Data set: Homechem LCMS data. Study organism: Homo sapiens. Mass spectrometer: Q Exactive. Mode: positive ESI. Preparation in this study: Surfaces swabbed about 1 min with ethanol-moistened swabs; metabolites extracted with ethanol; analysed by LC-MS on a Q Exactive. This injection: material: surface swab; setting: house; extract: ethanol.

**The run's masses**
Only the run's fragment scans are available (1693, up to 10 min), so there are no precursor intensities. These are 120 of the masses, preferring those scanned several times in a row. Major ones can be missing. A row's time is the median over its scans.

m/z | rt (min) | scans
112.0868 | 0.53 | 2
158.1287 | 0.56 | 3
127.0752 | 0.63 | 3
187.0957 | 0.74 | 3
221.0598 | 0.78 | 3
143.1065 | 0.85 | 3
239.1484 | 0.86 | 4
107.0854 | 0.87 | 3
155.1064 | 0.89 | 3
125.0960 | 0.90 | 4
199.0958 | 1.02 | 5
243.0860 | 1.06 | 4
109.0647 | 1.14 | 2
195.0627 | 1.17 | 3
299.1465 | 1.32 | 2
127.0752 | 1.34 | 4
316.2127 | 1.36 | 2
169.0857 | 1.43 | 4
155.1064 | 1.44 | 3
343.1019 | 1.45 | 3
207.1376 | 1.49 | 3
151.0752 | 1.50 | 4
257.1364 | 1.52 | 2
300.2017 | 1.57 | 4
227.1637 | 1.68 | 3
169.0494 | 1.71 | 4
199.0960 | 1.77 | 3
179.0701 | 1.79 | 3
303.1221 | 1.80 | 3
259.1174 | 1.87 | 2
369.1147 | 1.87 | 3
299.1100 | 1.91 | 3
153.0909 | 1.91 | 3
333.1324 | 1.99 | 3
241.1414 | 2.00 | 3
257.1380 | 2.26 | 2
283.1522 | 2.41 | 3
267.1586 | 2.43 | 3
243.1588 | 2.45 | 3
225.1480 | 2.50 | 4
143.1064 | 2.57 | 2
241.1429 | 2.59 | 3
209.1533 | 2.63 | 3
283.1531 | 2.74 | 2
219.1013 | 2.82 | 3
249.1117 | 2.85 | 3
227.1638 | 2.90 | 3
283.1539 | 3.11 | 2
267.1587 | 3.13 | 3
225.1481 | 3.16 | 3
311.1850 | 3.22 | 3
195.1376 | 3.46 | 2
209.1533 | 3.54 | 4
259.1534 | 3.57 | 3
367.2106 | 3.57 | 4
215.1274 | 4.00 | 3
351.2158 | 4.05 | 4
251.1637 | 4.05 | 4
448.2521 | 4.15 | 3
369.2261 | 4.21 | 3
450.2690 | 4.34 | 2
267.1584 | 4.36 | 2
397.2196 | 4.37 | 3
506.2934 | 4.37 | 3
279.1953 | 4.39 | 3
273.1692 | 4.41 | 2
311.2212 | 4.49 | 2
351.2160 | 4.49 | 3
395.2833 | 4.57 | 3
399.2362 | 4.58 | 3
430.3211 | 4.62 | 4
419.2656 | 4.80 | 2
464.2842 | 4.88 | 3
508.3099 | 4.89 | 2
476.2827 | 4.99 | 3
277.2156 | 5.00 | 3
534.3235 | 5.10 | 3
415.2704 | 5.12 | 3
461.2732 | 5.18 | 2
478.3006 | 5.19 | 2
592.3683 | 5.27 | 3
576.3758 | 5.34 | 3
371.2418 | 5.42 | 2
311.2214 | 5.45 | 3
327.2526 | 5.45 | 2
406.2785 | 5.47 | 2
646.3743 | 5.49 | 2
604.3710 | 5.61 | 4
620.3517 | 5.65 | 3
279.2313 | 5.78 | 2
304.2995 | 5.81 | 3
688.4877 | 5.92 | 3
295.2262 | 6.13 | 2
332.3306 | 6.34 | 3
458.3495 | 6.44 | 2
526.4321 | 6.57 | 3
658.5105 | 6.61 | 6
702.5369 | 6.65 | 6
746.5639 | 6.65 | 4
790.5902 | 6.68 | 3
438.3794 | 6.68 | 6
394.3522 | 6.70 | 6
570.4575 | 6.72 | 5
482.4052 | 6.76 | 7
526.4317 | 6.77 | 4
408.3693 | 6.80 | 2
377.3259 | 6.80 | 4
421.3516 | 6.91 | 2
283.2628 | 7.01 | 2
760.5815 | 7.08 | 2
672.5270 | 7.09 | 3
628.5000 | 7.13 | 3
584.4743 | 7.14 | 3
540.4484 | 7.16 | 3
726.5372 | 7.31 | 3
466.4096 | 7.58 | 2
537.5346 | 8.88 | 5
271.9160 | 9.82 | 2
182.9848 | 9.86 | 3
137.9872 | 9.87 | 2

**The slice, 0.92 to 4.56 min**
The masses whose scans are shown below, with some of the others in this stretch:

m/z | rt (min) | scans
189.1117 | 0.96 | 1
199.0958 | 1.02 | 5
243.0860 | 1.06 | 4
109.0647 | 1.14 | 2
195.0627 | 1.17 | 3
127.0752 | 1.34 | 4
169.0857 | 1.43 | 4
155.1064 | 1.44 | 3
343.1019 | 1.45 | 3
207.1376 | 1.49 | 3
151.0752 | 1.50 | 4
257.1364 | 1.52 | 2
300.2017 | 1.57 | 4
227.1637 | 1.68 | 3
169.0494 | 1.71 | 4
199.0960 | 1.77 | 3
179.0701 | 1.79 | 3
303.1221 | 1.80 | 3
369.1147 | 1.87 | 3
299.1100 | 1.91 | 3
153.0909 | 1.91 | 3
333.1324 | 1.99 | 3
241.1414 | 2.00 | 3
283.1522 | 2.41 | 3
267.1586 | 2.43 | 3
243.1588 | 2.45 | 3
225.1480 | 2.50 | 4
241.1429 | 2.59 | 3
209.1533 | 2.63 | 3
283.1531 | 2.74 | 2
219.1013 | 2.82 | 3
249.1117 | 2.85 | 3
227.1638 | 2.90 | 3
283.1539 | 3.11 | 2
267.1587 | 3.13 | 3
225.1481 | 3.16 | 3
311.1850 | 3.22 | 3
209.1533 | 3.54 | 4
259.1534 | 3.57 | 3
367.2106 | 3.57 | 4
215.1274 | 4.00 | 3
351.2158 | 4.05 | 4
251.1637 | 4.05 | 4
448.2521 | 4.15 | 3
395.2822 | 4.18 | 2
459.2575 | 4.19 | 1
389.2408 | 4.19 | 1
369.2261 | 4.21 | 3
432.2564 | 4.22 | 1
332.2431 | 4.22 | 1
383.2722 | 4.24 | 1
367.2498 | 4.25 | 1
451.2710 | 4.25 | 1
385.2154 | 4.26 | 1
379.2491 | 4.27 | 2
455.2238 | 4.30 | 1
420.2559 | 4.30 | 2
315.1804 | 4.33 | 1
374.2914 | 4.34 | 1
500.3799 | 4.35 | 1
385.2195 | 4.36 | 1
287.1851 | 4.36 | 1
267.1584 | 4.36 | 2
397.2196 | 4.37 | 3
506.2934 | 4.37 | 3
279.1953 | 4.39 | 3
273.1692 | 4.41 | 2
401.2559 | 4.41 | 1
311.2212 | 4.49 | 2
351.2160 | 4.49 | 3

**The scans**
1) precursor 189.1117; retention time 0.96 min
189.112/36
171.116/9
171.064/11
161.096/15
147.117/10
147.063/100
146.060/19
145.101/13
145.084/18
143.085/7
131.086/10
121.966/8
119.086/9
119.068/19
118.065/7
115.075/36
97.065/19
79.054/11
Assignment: The ion is C9H17O4+. A better scan would help confirm this. Much of the strong signal is not assigned to this ion.

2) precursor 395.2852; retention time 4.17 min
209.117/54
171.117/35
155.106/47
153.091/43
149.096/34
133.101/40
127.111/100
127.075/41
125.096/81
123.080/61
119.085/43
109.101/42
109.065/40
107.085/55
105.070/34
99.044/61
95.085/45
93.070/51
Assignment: Fragments with one fitting formula: 171.117 C13H15+, 155.106 C9H15O2+, 149.096 C10H13O+, 133.101 C10H13+, 127.111 C8H15O+, 127.075 C7H11O2+, 123.080 C8H11O+, 119.085 C9H11+, 109.101 C8H13+, 109.065 C7H9O+, 107.085 C8H11+, 105.070 C8H9+, 99.044 C5H7O2+, 95.085 C7H11+, 93.070 C7H9+. No confident formula. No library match.

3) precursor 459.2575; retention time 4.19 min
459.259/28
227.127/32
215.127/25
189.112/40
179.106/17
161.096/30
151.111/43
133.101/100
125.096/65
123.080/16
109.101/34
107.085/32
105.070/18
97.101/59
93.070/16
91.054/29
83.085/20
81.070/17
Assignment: Ion formula probably C23H39O9+. Estimated probability 0.83.
Peaks: 81.070 C6H9+ | 83.085 C6H11+ | 91.054 C7H7+ | 93.070 C7H9+ | 97.101 C7H13+ | 105.070 C8H9+ | 107.085 C8H11+ | 109.101 C8H13+ | 123.080 C8H11O+ | 133.101 C10H13+ | 151.111 C10H15O+ | 161.096 C11H13O+ | 179.106 C11H15O2+ | 189.112 C9H17O4+ | 215.127 C11H19O4+ | 227.127 C12H19O4+ | 459.259 C23H39O9+ precursor

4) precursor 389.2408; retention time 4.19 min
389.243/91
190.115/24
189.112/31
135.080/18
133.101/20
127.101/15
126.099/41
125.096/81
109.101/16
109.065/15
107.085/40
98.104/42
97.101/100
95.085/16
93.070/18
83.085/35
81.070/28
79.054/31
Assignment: Fragments with one fitting formula: 133.101 C10H13+, 109.101 C8H13+, 109.065 C7H9O+, 107.085 C8H11+, 97.101 C7H13+, 95.085 C7H11+, 93.070 C7H9+, 83.085 C6H11+, 81.070 C6H9+, 79.054 C6H7+. No confident formula. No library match.

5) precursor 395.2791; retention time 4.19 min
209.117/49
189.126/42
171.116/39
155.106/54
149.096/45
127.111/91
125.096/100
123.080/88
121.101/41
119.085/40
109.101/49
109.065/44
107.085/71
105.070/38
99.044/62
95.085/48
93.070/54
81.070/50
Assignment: Ion C23H39O5+, likely [M+H]+ of C23H38O5; structure open. A better scan would help confirm this. Estimated probability 0.80.
Peaks: 81.070 C6H9+ | 93.070 C7H9+ | 95.085 C7H11+ | 99.044 C5H7O2+ | 105.070 C8H9+ | 107.085 C8H11+ | 109.065 C7H9O+ | 109.101 C8H13+ | 119.085 C9H11+ | 121.101 C9H13+ | 123.080 C8H11O+ | 127.111 C8H15O+ | 149.096 C10H13O+ | 155.106 C9H15O2+ | 171.116 C13H15+ | 189.126 C13H17O+ | 209.117 C12H17O3+

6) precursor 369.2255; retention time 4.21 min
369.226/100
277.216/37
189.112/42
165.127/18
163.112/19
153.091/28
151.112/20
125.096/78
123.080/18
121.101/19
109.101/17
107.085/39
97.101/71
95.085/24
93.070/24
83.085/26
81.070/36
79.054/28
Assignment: Ion C20H33O6+, likely [M+H]+ of C20H32O6; structure open. Estimated probability 0.75.
Peaks: 79.054 C6H7+ | 81.070 C6H9+ | 83.085 C6H11+ | 93.070 C7H9+ | 95.085 C7H11+ | 97.101 C7H13+ | 107.085 C8H11+ | 109.101 C8H13+ | 121.101 C9H13+ | 123.080 C8H11O+ | 151.112 C10H15O+ | 153.091 C9H13O2+ | 163.112 C11H15O+ | 165.127 C11H17O+ | 189.112 C9H17O4+ | 277.216 C18H29O2+ | 369.226 C20H33O6+ precursor

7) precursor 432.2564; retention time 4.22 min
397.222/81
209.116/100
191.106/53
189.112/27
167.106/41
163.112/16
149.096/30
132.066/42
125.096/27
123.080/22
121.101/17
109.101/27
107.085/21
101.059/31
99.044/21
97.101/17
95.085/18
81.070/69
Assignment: Fragments with one fitting formula: 163.112 C11H15O+, 149.096 C10H13O+, 132.066 C5H10NO3+, 123.080 C8H11O+, 121.101 C9H13+, 109.101 C8H13+, 107.085 C8H11+, 101.059 C5H9O2+, 99.044 C5H7O2+, 97.101 C7H13+, 95.085 C7H11+, 81.070 C6H9+. No confident formula. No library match.

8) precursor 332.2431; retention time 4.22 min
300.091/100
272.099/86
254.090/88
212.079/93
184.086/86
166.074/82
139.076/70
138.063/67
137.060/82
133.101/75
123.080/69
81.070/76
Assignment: Ion formula probably C17H34NO5+. A better scan would help confirm this.

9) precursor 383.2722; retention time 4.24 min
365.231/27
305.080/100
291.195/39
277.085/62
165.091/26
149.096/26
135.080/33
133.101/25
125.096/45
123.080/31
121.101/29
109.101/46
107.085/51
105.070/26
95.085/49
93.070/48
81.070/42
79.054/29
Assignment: Fragments with one fitting formula: 165.091 C10H13O2+, 149.096 C10H13O+, 133.101 C10H13+, 123.080 C8H11O+, 121.101 C9H13+, 109.101 C8H13+, 107.085 C8H11+, 105.070 C8H9+, 95.085 C7H11+, 93.070 C7H9+, 81.070 C6H9+, 79.054 C6H7+. No confident formula. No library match.

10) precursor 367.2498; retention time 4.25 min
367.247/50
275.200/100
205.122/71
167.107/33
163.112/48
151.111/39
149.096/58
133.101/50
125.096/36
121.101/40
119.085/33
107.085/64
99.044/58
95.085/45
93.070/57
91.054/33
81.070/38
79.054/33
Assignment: Fragments with one fitting formula: 167.107 C10H15O2+, 163.112 C11H15O+, 151.111 C10H15O+, 149.096 C10H13O+, 133.101 C10H13+, 121.101 C9H13+, 119.085 C9H11+, 107.085 C8H11+, 99.044 C5H7O2+, 95.085 C7H11+, 93.070 C7H9+, 91.054 C7H7+, 81.070 C6H9+, 79.054 C6H7+. Commonly read as 91.054 (benzyl or tropylium), though other structures fit. No confident formula. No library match.

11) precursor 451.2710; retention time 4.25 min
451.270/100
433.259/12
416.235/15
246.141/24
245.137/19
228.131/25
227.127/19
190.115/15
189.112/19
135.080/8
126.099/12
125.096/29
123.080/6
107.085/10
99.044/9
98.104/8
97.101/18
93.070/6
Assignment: Ion formula probably C21H40NO9+.

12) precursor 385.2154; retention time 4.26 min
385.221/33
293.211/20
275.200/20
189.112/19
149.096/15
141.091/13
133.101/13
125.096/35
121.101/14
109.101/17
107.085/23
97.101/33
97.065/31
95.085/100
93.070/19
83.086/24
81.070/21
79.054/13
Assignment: Candidate ion formulas, none certain: C27H29O2+ 0.76; C19H33N2O4S+ 0.15. If C27H29O2+: assigned product ions: 149.096 C10H13O+, 141.091 C8H13O2+, 133.101 C10H13+, 121.101 C9H13+, 109.101 C8H13+, 107.085 C8H11+, 97.101 C7H13+, 97.065 C6H9O+, 95.085 C7H11+, 93.070 C7H9+, 83.086 C6H11+, 81.070 C6H9+, 79.054 C6H7+. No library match.

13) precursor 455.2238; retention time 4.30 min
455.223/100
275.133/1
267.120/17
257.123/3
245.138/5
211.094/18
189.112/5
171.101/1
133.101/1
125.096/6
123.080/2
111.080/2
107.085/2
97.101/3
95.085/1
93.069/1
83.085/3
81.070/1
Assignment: Ion formula probably C21H36NaO9+.
Peaks: 81.070 C6H9+ | 83.085 C6H11+ | 93.069 C7H9+ | 95.085 C7H11+ | 97.101 C7H13+ | 107.085 C8H11+ | 111.080 C7H11O+ | 123.080 C8H11O+ | 133.101 C10H13+ | 171.101 C9H15O3+ | 189.112 C9H17O4+ | 211.094 C9H16NaO4+ | 245.138 C12H21O5+ | 257.123 C9H21O8+ | 267.120 C12H20NaO5+ | 455.223 C21H36NaO9+ precursor

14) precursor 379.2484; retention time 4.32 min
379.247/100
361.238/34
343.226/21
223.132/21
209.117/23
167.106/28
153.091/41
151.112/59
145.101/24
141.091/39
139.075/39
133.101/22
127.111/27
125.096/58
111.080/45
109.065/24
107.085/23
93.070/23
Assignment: Ion C22H35O5+, likely [M+H]+ of C22H34O5; structure open. Estimated probability 0.80.
Peaks: 93.070 C7H9+ | 107.085 C8H11+ | 109.065 C7H9O+ | 111.080 C7H11O+ | 127.111 C8H15O+ | 133.101 C10H13+ | 139.075 C8H11O2+ | 141.091 C8H13O2+ | 145.101 C11H13+ | 151.112 C10H15O+ | 153.091 C9H13O2+ | 167.106 C10H15O2+ | 209.117 C12H17O3+ | 223.132 C13H19O3+ | 343.226 C22H31O3+ | 361.238 C22H33O4+ | 379.247 C22H35O5+ precursor

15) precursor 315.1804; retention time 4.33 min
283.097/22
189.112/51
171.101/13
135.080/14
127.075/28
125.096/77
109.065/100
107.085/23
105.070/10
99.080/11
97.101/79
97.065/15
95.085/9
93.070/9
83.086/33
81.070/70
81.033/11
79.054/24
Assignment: Ion C16H27O6+, likely [M+H]+ of C16H26O6; structure open. Estimated probability 0.83.
Peaks: 79.054 C6H7+ | 81.033 C5H5O+ | 81.070 C6H9+ | 83.086 C6H11+ | 93.070 C7H9+ | 95.085 C7H11+ | 97.065 C6H9O+ | 97.101 C7H13+ | 99.080 C6H11O+ | 105.070 C8H9+ | 107.085 C8H11+ | 109.065 C7H9O+ | 127.075 C7H11O2+ | 171.101 C9H15O3+ | 189.112 C9H17O4+

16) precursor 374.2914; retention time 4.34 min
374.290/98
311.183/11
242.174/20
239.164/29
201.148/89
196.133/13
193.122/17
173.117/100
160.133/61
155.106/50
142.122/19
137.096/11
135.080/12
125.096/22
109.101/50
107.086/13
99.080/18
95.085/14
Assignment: Ion formula probably C20H40NO5+. Estimated probability 0.79.
Peaks: 95.085 C7H11+ | 99.080 C6H11O+ | 107.086 C8H11+ | 109.101 C8H13+ | 137.096 C9H13O+ | 142.122 C8H16NO+ | 155.106 C9H15O2+ | 160.133 C8H18NO2+ | 173.117 C9H17O3+ | 193.122 C12H17O2+ | 196.133 C11H18NO2+ | 201.148 C11H21O3+ | 242.174 C13H24NO3+ | 374.290 C20H40NO5+ precursor

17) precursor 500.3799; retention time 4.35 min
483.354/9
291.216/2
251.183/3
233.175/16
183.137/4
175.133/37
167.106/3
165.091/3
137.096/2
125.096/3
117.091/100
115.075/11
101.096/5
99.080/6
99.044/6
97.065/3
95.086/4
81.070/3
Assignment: Likely PPG (8), CC(O)COC(C)COC(C)COC(C)COC(C)COC(C)COC(C)COC(C)CO (C24H50O9, [M+NH4]+). Estimated probability 0.75. Class: Organooxygen compounds.
Peaks: 99.044 C5H7O2+ | 99.080 C6H11O+ | 101.096 C6H13O+ | 115.075 C6H11O2+ | 117.091 C6H13O2+ | 175.133 C9H19O3+ | 183.137 C11H19O2+ | 233.175 C12H25O4+
Structure candidates for C24H50O9 [M+NH4]+, most likely first: 0.75 PPG (8), CC(O)COC(C)COC(C)COC(C)COC(C)COC(C)COC(C)COC(C)CO | 0.05 OCCCOCCCOCCCOCCCOCCCOCCCOCCCOCCCO | 0.04 CC(O)COC(C)COC(C)COC(C)COCC(C)OCC(C)OCC(C)OCC(C)O | 0.16 something else

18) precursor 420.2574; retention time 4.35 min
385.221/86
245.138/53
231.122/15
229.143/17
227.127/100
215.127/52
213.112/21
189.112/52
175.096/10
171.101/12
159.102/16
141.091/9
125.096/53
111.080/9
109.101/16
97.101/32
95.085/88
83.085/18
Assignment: Ion formula probably C20H38NO8+.
Peaks: 83.085 C6H11+ | 95.085 C7H11+ | 97.101 C7H13+ | 109.101 C8H13+ | 111.080 C7H11O+ | 141.091 C8H13O2+ | 159.102 C8H15O3+ | 171.101 C9H15O3+ | 175.096 C8H15O4+ | 189.112 C9H17O4+ | 213.112 C11H17O4+ | 215.127 C11H19O4+ | 227.127 C12H19O4+ | 229.143 C12H21O4+ | 231.122 C11H19O5+ | 245.138 C12H21O5+ | 385.221 C20H33O7+

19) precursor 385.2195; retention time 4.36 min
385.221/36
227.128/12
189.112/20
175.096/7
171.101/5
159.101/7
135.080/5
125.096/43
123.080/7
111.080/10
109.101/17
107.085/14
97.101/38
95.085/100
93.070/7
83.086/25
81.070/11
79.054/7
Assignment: Fragments with one fitting formula: 171.101 C9H15O3+, 159.101 C8H15O3+, 123.080 C8H11O+, 111.080 C7H11O+, 109.101 C8H13+, 107.085 C8H11+, 97.101 C7H13+, 95.085 C7H11+, 93.070 C7H9+, 83.086 C6H11+, 81.070 C6H9+, 79.054 C6H7+. Candidate ion formulas, none certain: C18H34NaO7+ 0.12. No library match.

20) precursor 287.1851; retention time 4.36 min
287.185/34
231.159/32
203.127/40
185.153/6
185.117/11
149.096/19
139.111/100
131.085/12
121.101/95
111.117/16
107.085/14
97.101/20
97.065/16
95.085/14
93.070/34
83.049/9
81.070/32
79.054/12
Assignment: Ion C15H27O5+, likely [M+H]+ of C15H26O5; structure open. Estimated probability 0.85.
Peaks: 79.054 C6H7+ | 81.070 C6H9+ | 83.049 C5H7O+ | 93.070 C7H9+ | 95.085 C7H11+ | 97.065 C6H9O+ | 97.101 C7H13+ | 107.085 C8H11+ | 111.117 C8H15+ | 121.101 C9H13+ | 131.085 C10H11+ | 139.111 C9H15O+ | 149.096 C10H13O+ | 185.117 C10H17O3+ | 185.153 C11H21O2+ | 203.127 C10H19O4+ | 231.159 C12H23O4+ | 287.185 C15H27O5+ precursor

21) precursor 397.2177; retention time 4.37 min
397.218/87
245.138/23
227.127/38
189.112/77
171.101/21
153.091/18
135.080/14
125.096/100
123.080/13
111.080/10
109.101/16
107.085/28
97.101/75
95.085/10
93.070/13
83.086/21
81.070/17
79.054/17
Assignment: Ion formula probably C19H34NaO7+. This ion alone may not settle the call. Estimated probability 0.69.
Peaks: 79.054 C6H7+ | 81.070 C6H9+ | 83.086 C6H11+ | 93.070 C7H9+ | 95.085 C7H11+ | 97.101 C7H13+ | 107.085 C8H11+ | 109.101 C8H13+ | 111.080 C7H11O+ | 123.080 C8H11O+ | 153.091 C9H13O2+ | 171.101 C9H15O3+ | 189.112 C9H17O4+ | 227.127 C12H19O4+ | 245.138 C12H21O5+ | 397.218 C19H34NaO7+ precursor

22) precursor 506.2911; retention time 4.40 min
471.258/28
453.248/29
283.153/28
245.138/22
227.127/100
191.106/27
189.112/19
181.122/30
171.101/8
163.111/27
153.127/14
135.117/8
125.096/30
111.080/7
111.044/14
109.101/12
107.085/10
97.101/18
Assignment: Fragments with one fitting formula: 171.101 C9H15O3+, 163.111 C11H15O+, 153.127 C10H17O+, 135.117 C10H15+, 111.080 C7H11O+, 111.044 C6H7O2+, 109.101 C8H13+, 107.085 C8H11+, 97.101 C7H13+. Candidate ion formulas, none certain: C28H44NO5S+ 0.10. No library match.

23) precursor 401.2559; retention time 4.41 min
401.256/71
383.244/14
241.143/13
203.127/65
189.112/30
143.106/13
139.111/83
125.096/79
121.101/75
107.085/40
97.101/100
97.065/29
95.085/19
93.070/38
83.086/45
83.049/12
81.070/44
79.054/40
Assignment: Fragments with one fitting formula: 143.106 C8H15O2+, 139.111 C9H15O+, 121.101 C9H13+, 107.085 C8H11+, 97.101 C7H13+, 97.065 C6H9O+, 95.085 C7H11+, 93.070 C7H9+, 83.086 C6H11+, 83.049 C5H7O+, 81.070 C6H9+, 79.054 C6H7+. Candidate ion formulas, none certain: C20H38N2O4P+ 0.27. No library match.

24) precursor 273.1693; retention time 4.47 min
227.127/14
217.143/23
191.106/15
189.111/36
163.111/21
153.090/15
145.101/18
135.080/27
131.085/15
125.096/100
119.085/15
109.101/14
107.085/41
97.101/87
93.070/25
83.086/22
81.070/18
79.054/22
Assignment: Ion formula probably C14H25O5+. Estimated probability 0.64.
Peaks: 79.054 C6H7+ | 81.070 C6H9+ | 83.086 C6H11+ | 93.070 C7H9+ | 97.101 C7H13+ | 107.085 C8H11+ | 109.101 C8H13+ | 119.085 C9H11+ | 131.085 C10H11+ | 145.101 C11H13+ | 153.090 C9H13O2+ | 163.111 C11H15O+ | 189.111 C9H17O4+ | 191.106 C12H15O2+ | 217.143 C11H21O4+ | 227.127 C12H19O4+

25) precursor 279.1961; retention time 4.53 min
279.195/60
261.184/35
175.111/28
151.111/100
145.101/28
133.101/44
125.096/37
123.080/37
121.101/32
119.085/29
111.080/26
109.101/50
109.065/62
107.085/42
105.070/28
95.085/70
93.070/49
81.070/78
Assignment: The ion is C17H27O3+. Estimated probability 1.00.
Peaks: 81.070 C6H9+ | 93.070 C7H9+ | 95.085 C7H11+ | 105.070 C8H9+ | 107.085 C8H11+ | 109.065 C7H9O+ | 109.101 C8H13+ | 111.080 C7H11O+ | 119.085 C9H11+ | 121.101 C9H13+ | 123.080 C8H11O+ | 133.101 C10H13+ | 145.101 C11H13+ | 151.111 C10H15O+ | 175.111 C12H15O+ | 261.184 C17H25O2+ | 279.195 C17H27O3+ precursor

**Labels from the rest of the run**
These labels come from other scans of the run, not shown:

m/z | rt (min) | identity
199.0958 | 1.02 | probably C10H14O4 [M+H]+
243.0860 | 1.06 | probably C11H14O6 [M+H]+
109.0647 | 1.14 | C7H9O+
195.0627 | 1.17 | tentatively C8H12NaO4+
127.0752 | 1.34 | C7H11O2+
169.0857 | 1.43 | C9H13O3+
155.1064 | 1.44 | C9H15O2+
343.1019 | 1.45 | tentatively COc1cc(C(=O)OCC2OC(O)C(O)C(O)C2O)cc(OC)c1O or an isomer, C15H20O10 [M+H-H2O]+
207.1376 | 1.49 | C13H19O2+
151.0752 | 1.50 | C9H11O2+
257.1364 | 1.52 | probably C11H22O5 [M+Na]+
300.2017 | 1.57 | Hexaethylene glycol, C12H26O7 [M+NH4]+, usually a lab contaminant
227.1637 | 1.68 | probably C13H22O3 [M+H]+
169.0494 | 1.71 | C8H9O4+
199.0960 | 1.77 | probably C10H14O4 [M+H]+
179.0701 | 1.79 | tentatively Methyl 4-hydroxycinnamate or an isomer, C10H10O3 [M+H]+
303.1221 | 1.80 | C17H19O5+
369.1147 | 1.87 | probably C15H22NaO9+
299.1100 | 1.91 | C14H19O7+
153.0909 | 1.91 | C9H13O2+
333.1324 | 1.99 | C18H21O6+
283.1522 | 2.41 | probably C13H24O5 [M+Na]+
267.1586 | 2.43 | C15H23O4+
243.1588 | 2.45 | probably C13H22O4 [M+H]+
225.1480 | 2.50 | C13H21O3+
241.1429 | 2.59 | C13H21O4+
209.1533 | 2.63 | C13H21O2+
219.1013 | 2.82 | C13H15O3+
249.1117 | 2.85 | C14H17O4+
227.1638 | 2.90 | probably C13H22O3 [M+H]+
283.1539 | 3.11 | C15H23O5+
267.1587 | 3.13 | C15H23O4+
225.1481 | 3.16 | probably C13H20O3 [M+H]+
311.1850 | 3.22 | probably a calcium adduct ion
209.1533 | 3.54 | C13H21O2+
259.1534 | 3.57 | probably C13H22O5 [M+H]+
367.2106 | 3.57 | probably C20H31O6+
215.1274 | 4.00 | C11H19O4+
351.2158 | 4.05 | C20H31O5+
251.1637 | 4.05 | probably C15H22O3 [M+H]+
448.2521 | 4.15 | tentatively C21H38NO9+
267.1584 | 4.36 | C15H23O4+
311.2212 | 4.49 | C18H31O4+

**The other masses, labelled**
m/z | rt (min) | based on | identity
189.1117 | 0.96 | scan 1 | probably C9H17O4+ (the spectrum may be mixed)
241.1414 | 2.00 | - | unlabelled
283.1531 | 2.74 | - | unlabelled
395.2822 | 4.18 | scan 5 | probably C23H38O5 [M+H]+
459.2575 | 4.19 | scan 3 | tentatively C23H39O9+
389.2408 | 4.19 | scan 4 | unlabelled
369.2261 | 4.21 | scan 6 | probably C20H32O6 [M+H]+
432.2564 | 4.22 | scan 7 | unlabelled
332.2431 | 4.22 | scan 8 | tentatively C17H34NO5+
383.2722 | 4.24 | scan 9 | unlabelled
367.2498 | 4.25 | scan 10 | unlabelled
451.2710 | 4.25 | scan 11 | perhaps an isotope peak of C21H40NO9+
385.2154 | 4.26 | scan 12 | unlabelled
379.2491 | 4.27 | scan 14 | probably C22H34O5 [M+H]+
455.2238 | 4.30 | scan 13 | tentatively C21H36NaO9+
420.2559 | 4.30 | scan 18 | tentatively C20H38NO8+
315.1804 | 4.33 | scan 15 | probably C16H26O6 [M+H]+
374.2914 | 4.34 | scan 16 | tentatively C20H40NO5+
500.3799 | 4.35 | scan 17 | likely PPG (8), C24H50O9 [M+NH4]+, usually a lab contaminant
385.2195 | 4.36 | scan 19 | unlabelled
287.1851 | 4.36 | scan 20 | probably C15H26O5 [M+H]+
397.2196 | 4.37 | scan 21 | tentatively C19H34NaO7+
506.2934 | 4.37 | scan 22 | unlabelled
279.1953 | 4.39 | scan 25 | C17H27O3+
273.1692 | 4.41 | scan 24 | tentatively C14H25O5+
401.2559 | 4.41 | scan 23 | unlabelled
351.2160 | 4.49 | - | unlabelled